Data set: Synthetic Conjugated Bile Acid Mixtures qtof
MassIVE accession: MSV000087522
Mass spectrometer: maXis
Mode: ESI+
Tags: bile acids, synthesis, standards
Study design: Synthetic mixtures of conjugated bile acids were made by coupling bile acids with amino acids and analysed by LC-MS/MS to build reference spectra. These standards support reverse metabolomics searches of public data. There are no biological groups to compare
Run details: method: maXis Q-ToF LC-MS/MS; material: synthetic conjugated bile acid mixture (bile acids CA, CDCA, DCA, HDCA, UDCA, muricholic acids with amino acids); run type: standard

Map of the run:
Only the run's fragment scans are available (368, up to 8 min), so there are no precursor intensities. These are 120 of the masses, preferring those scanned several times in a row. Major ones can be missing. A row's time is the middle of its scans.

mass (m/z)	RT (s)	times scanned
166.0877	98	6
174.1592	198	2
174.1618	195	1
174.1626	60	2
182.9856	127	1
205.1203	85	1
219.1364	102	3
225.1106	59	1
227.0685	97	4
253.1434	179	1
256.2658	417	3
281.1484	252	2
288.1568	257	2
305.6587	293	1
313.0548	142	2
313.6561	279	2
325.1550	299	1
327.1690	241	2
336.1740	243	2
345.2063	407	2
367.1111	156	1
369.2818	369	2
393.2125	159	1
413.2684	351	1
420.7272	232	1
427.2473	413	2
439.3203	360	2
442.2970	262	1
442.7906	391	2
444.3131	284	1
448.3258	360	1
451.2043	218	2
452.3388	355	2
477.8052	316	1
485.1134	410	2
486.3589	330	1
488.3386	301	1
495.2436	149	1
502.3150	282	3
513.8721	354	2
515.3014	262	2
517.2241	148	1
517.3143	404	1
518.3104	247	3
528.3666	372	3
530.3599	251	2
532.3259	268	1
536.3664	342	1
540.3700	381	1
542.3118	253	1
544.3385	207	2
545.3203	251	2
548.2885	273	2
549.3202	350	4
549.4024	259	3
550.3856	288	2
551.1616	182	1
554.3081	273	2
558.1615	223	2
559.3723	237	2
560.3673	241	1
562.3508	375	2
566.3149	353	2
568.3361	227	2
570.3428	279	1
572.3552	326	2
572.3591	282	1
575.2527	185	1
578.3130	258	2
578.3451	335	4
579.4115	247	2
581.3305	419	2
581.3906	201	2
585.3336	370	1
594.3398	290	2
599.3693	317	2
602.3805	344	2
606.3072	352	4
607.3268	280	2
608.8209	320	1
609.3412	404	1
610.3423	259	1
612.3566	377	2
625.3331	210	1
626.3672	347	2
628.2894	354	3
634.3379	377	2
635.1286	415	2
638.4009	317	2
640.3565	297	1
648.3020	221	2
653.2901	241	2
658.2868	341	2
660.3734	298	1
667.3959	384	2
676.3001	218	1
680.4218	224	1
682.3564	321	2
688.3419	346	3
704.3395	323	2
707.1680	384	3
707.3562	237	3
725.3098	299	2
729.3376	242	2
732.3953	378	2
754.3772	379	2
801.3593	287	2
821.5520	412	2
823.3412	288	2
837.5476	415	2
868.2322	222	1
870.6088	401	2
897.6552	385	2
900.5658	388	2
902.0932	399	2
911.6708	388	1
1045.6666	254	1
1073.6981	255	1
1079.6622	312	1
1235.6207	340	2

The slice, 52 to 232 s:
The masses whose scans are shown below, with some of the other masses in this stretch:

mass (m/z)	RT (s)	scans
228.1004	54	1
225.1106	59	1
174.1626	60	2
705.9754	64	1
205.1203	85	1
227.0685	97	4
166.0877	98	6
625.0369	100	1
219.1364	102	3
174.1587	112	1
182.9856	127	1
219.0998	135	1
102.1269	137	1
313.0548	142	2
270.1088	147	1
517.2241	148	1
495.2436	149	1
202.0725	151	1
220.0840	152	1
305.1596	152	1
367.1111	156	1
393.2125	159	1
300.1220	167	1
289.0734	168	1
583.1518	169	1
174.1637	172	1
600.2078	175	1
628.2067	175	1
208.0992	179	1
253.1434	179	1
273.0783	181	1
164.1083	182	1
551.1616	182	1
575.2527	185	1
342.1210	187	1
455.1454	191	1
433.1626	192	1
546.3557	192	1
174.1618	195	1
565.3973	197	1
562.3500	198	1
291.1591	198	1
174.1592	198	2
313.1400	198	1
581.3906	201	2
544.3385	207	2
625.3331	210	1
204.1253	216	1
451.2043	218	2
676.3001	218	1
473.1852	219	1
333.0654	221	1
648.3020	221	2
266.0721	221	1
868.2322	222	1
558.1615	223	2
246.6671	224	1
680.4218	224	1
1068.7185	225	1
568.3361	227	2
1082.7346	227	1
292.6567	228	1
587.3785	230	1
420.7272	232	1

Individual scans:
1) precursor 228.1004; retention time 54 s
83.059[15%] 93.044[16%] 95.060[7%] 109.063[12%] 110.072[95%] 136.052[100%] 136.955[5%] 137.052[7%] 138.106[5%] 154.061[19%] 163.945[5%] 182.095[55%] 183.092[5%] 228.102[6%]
Mass differences fit CH2O2 to 182.095. Candidate ion formulas, none certain: C9H14N3O4+ 0.27.

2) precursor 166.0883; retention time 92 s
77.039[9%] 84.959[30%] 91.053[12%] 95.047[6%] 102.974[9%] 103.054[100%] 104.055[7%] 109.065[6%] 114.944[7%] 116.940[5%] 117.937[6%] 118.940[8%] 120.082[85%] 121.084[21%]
Small ions: 120.082 C8H10N+, 77.039 C6H5+.

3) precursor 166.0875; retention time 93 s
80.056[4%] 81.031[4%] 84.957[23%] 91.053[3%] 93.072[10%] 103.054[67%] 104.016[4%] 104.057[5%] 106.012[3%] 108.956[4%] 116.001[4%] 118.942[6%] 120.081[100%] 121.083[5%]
Likely Phenylalanine, NC(Cc1ccccc1)C(=O)O (C9H11NO2, [M+H]+). (p = 0.84). Class: Carboxylic acids and derivatives. This scan alone may not settle the call.
Peak formulas, by exact mass:
- 120.081 = C8H10N+ phenylalanine immonium
- 103.054 = C8H7+ (CH5NO2 lost)
Ranked candidates for C9H11NO2 [M+H]+:
- 0.84 Phenylalanine, NC(Cc1ccccc1)C(=O)O
- 0.16 not listed

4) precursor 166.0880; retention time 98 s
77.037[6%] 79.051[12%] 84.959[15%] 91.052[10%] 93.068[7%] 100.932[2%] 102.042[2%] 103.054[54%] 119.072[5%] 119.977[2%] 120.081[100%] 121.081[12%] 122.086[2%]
C9H11NO2, seen as [M+H]+. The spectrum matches Phenylalanine, NC(Cc1ccccc1)C(=O)O (MSI level 2). Belongs to Organic acids and derivatives > Carboxylic acids and derivatives.
Peak formulas, by exact mass:
- 120.081 = C8H10N+ phenylalanine immonium
- 103.054 = C8H7+ (CH5NO2 lost)

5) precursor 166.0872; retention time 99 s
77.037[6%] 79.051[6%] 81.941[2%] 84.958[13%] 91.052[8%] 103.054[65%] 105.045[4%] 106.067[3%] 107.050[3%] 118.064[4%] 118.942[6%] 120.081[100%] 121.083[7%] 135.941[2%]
[M+H]+ of C9H11NO2; best candidate, uncertain: Phenylalanine, NC(Cc1ccccc1)C(=O)O. This scan alone may not settle the call. (p = 0.66).
Peak formulas, by exact mass:
- 120.081 = C8H10N+ (CH2O2 lost)
- 103.054 = C8H7+ (CH5NO2 lost)
Ranked candidates for C9H11NO2 [M+H]+:
- 0.66 Phenylalanine, NC(Cc1ccccc1)C(=O)O
- 0.34 not listed

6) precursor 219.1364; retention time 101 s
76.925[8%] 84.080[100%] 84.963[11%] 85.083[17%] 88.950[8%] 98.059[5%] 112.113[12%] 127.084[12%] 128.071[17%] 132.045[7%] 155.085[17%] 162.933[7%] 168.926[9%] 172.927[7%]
Best ion formula, uncertain: C9H19N2O4+. This scan alone may not settle the call.

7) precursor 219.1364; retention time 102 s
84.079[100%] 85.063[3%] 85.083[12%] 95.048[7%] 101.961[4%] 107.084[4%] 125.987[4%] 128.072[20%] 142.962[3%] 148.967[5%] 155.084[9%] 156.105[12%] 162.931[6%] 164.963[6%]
Composition C9H19N2O4+; not identified further. This scan alone may not settle the call.

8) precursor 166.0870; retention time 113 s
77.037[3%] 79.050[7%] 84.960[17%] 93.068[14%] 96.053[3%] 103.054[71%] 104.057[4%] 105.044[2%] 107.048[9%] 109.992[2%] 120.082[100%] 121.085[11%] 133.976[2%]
[M+H]+ of Phenylalanine (C9H11NO2); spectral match. NC(Cc1ccccc1)C(=O)O. Belongs to Organic acids and derivatives > Carboxylic acids and derivatives.
Peak formulas, by exact mass:
- 120.082 = C8H10N+ phenylalanine immonium
- 103.054 = C8H7+ (CH5NO2 lost)

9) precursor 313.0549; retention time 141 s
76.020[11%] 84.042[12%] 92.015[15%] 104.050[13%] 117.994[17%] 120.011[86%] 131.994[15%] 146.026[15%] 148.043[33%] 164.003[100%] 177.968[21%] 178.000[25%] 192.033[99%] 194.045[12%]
Not annotated.

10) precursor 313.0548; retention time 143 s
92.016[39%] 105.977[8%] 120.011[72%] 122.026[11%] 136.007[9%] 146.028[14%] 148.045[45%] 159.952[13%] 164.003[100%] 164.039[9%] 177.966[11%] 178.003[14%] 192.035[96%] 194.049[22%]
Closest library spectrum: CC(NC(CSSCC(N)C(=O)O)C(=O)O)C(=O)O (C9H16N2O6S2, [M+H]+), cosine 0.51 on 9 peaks; too weak to name it.

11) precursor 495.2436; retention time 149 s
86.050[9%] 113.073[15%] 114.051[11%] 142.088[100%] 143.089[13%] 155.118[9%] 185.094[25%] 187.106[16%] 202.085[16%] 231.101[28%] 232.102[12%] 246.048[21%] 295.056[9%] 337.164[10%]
Best ion formula, uncertain: C18H35N6O10+. Another ion of the same compound would help confirm this. (p = 0.86).
Peak formulas, by exact mass:
- 337.164 = C13H25N2O8+
- 202.085 = C7H12N3O4+
- 185.094 = C8H13N2O3+
- 155.118 = C8H15N2O+
- 142.088 = C7H12NO2+
- 113.073 = C5H9N2O+

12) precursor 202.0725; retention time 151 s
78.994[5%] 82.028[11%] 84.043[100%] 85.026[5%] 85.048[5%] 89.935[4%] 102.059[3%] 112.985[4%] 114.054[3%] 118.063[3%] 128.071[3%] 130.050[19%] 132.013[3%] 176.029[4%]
Not annotated.

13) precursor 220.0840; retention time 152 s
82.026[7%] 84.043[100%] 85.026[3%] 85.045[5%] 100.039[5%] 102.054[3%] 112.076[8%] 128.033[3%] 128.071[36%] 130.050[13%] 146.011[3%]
The ion is best explained as C9H10N5O2+.
Peak formulas, by exact mass:
- 100.039 = C4H6NO2+

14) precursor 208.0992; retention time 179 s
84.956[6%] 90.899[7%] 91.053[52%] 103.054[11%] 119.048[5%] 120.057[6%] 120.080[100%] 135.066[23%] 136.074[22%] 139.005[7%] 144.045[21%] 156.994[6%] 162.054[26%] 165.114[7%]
Best ion formula, uncertain: C11H14NO3+. The call may need more than this one scan. (p = 0.66).
Peak formulas, by exact mass:
- 144.045 = C9H6NO+
- 120.080 = C8H10N+ (C3H4O3 lost)
- 103.054 = C8H7+
Ranked candidates for C11H13NO3 [M+H]+:
- 0.11 N-acetylphenylalanine, CC(=O)NC(Cc1ccccc1)C(=O)O
- 0.89 not listed

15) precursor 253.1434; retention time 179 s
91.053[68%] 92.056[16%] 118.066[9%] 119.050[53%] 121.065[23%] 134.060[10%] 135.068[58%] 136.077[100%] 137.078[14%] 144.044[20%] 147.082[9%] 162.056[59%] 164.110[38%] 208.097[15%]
Best ion formula, uncertain: C14H21O4+. The call may need more than this one scan. Much of the strong signal is not assigned to this ion.

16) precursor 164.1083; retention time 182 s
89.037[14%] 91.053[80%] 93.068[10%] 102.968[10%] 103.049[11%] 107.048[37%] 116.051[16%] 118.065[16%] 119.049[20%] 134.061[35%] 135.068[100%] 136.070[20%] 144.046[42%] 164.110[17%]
Unassigned.

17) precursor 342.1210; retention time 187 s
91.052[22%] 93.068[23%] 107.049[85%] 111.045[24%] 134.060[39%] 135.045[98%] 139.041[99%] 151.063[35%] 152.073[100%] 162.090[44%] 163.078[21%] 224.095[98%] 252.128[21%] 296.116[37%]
Mass differences fit CH2O2 to 296.116, C8H13NO5 to 139.041.

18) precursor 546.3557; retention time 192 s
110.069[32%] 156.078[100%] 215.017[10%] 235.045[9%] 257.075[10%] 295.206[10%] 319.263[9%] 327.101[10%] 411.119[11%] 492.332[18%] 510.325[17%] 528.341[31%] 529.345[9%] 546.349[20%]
Best ion formula, uncertain: C30H48N3O6+. (p = 0.80).
Peak formulas, by exact mass:
- 492.332 = C28H46NO6+ (C2H2N2 lost)
- 257.075 = C17H9N2O+
- 156.078 = C6H10N3O2+

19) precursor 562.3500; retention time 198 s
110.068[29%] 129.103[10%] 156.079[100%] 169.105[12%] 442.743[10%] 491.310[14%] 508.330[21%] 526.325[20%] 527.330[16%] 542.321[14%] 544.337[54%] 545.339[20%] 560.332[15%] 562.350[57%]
Composition C30H48N3O7+; not identified further.

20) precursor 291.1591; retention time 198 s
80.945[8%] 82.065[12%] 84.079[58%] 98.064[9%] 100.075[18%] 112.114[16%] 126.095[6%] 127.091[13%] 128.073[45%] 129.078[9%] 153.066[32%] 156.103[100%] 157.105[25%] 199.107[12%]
Small ions: 128.073 C6H10NO2+, 112.114 C7H14N+.

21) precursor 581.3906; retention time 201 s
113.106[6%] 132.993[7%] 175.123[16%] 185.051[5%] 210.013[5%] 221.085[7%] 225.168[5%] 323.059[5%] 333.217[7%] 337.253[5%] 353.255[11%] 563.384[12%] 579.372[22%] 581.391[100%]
Mass differences fit H2O to 563.384.

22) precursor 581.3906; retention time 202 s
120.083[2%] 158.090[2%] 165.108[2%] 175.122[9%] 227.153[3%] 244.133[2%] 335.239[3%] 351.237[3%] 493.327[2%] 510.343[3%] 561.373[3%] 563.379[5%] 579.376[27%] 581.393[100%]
Small ions: 120.083 C8H10N+.

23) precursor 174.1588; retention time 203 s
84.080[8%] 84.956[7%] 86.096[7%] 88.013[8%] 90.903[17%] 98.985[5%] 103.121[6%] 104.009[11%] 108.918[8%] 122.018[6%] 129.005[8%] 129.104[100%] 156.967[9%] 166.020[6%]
Best ion formula, uncertain: C8H20N3O+. This scan alone may not settle the call. (p = 0.58).
Peak formulas, by exact mass:
- 129.104 = C6H13N2O+ (C2H7N lost)
- 86.096 = C5H12N+ (C3H8N2O lost)
- 84.080 = C5H10N+ (C3H10N2O lost)
Ranked candidates for C8H19N3O [M+H]+:
- 0.07 3-amino-N-(5-aminopentyl)propanamide, NCCCCCNC(=O)CCN
- 0.05 1-[3-(dimethylamino)propyl]-3-ethylurea, CCNC(=O)NCCCN(C)C
- 0.88 not listed

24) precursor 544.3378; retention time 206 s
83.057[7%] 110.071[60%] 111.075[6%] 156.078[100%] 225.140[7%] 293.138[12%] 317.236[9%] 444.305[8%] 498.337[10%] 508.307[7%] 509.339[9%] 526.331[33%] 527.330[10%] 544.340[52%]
C30H46N3O6+; most likely C30H45N3O6 as [M+H]+. No structure assigned. (p = 0.92). Class: Steroids and steroid derivatives.
Peak formulas, by exact mass:
- 544.340 = C30H46N3O6+ (precursor)
- 526.331 = C30H44N3O5+ (H2O lost)
- 498.337 = C29H44N3O4+ (CH2O2 lost)
- 444.305 = C29H38N3O+
- 317.236 = C17H33O5+
- 225.140 = C15H17N2+
- 156.078 = C6H10N3O2+
- 110.071 = C5H8N3+
Ranked candidates for C30H45N3O6 [M+H]+:
- 0.12 CC(CCC(=O)NC(Cc1cnc[nH]1)C(=O)O)C1CCC2C3C(=O)C(O)C4CC(O)CCC4(C)C3CCC12C (in silico)
- 0.07 CC(CCC(=O)NC(Cc1cnc[nH]1)C(=O)O)C1CCC2C3C(=O)CC4CC(O)CCC4(C)C3CC(O)C12C (in silico)
- 0.81 not listed

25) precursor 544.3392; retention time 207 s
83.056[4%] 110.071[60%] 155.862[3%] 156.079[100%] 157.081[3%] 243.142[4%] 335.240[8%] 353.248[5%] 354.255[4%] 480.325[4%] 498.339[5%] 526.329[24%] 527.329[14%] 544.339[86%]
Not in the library, but it fragments like His-HDCA (CC(CCC(=O)NC(Cc1c[nH]cn1)C(=O)O)C1CCC2C3CC(O)C4CC(O)CCC4(C)C3CCC12C) offset by +13.9793 = +O -H2. Likely C30H45N3O6, observed as [M+H]+. The link is tentative.
Peak formulas, by exact mass:
- 544.339 = C30H46N3O6+ (precursor)
- 526.329 = C30H44N3O5+ (H2O lost)
- 498.339 = C29H44N3O4+ (CH2O2 lost)
- 480.325 = C29H42N3O3+ (CH2O2 + H2O lost)
- 354.255 = C22H32N3O+
- 335.240 = C24H31O+
- 156.079 = C6H10N3O2+
- 110.071 = C5H8N3+

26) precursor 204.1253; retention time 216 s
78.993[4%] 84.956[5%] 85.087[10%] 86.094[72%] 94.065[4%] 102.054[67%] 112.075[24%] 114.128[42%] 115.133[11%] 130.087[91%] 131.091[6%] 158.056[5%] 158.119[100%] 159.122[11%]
Best ion formula, uncertain: C9H18NO4+. The call may need more than this one scan. (p = 0.50).
Peak formulas, by exact mass:
- 158.119 = C8H16NO2+ (CH2O2 lost)
- 130.087 = C6H12NO2+ (C3H6O2 lost)
- 114.128 = C7H16N+ (C2H2O4 lost)
- 94.065 = C6H8N+

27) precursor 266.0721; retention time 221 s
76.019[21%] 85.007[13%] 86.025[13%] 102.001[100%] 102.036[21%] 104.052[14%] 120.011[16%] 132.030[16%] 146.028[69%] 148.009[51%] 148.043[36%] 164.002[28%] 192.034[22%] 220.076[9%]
Small ions: 86.025 C3H4NO2+.

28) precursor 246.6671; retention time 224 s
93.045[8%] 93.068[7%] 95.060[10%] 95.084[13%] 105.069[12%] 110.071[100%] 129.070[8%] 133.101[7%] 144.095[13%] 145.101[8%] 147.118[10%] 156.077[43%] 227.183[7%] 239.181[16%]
No confident match or formula.

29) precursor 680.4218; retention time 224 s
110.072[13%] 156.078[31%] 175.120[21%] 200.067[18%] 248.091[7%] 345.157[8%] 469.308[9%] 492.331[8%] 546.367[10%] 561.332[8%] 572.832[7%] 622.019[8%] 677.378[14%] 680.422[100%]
Best ion formula, uncertain: C32H59N5NaO9+. This scan alone may not settle the call. (p = 0.72).
Peak formulas, by exact mass:
- 680.422 = C32H59N5NaO9+ (precursor)
- 175.120 = C6H15N4O2+
- 110.072 = C5H8N3+

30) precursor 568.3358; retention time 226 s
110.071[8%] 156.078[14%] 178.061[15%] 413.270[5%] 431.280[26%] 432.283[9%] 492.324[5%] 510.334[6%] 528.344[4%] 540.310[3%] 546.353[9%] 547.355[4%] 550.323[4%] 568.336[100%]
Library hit: His-CA; C30H47N3O6; [M+Na]+; CC(CCC(=O)NC(Cc1c[nH]cn1)C(=O)O)C1CCC2C3C(O)CC4CC(O)CCC4(C)C3CC(O)C12C.
Peak formulas, by exact mass:
- 568.336 = C30H47N3NaO6+ (precursor)
- 540.310 = C28H43N3NaO6+ (C2H4 lost)

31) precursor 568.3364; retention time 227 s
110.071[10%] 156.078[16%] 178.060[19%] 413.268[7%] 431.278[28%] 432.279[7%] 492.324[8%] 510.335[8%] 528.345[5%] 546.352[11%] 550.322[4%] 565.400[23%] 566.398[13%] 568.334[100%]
[M+Na]+ of C30H47N3O6; probably His-CA, CC(CCC(=O)NC(Cc1cnc[nH]1)C(=O)O)C1CCC2C3C(O)CC4CC(O)CCC4(C)C3CC(O)C12C or a near isomer. (p = 0.85). Class: Steroids and steroid derivatives.
Peak formulas, by exact mass:
- 568.334 = C30H47N3NaO6+ (precursor)
- 431.278 = C24H40NaO5+
- 178.060 = C6H9N3NaO2+
- 110.071 = C5H8N3+

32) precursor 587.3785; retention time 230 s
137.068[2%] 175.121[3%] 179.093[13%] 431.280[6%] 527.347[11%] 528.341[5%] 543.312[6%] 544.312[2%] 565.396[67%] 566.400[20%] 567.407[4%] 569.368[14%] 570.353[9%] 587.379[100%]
C30H52N4NaO6+; most likely C30H52N4O6 as [M+Na]+. No structure assigned.

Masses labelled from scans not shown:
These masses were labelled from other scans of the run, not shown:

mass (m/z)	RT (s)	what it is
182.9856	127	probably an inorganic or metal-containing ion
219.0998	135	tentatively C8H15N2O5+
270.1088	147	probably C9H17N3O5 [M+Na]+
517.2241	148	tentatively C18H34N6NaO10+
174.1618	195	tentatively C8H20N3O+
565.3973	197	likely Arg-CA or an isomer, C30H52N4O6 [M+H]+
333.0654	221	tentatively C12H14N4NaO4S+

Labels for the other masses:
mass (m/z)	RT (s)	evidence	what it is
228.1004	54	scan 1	unlabelled
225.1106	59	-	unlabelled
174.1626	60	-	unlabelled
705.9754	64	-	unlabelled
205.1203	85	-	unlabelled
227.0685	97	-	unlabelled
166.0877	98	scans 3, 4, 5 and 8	likely Phenylalanine, C9H11NO2 [M+H]+
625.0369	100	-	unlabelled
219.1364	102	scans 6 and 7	tentatively C9H19N2O4+
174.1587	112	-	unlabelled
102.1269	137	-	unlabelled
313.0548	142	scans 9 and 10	unlabelled
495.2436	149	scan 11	tentatively C18H35N6O10+
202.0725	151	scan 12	unlabelled
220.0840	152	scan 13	C9H10N5O2+
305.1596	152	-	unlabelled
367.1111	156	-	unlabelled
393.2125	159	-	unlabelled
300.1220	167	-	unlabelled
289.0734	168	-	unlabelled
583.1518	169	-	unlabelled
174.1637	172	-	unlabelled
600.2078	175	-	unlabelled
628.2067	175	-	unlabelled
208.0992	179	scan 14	tentatively C11H14NO3+
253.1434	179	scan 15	tentatively C14H21O4+ (the spectrum may be mixed)
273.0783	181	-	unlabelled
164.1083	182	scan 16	unlabelled
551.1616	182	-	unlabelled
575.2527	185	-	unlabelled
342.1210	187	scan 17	unlabelled
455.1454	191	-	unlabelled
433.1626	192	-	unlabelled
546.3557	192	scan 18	tentatively C30H48N3O6+
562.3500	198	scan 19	probably C30H48N3O7+
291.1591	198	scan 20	unlabelled
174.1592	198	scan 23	tentatively C8H20N3O+
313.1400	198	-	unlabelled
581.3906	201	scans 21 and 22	unlabelled
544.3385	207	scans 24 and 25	probably C30H45N3O6 [M+H]+
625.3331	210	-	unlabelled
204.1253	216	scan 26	tentatively C9H18NO4+
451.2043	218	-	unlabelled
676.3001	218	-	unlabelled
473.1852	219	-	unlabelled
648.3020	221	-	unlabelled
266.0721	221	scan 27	unlabelled
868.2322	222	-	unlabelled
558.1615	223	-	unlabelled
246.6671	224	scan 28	unlabelled
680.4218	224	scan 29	tentatively C32H59N5NaO9+
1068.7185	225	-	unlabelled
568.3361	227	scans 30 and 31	putatively His-CA, C30H47N3O6 [M+Na]+
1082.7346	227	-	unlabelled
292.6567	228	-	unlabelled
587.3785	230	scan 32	probably C30H52N4O6 [M+Na]+
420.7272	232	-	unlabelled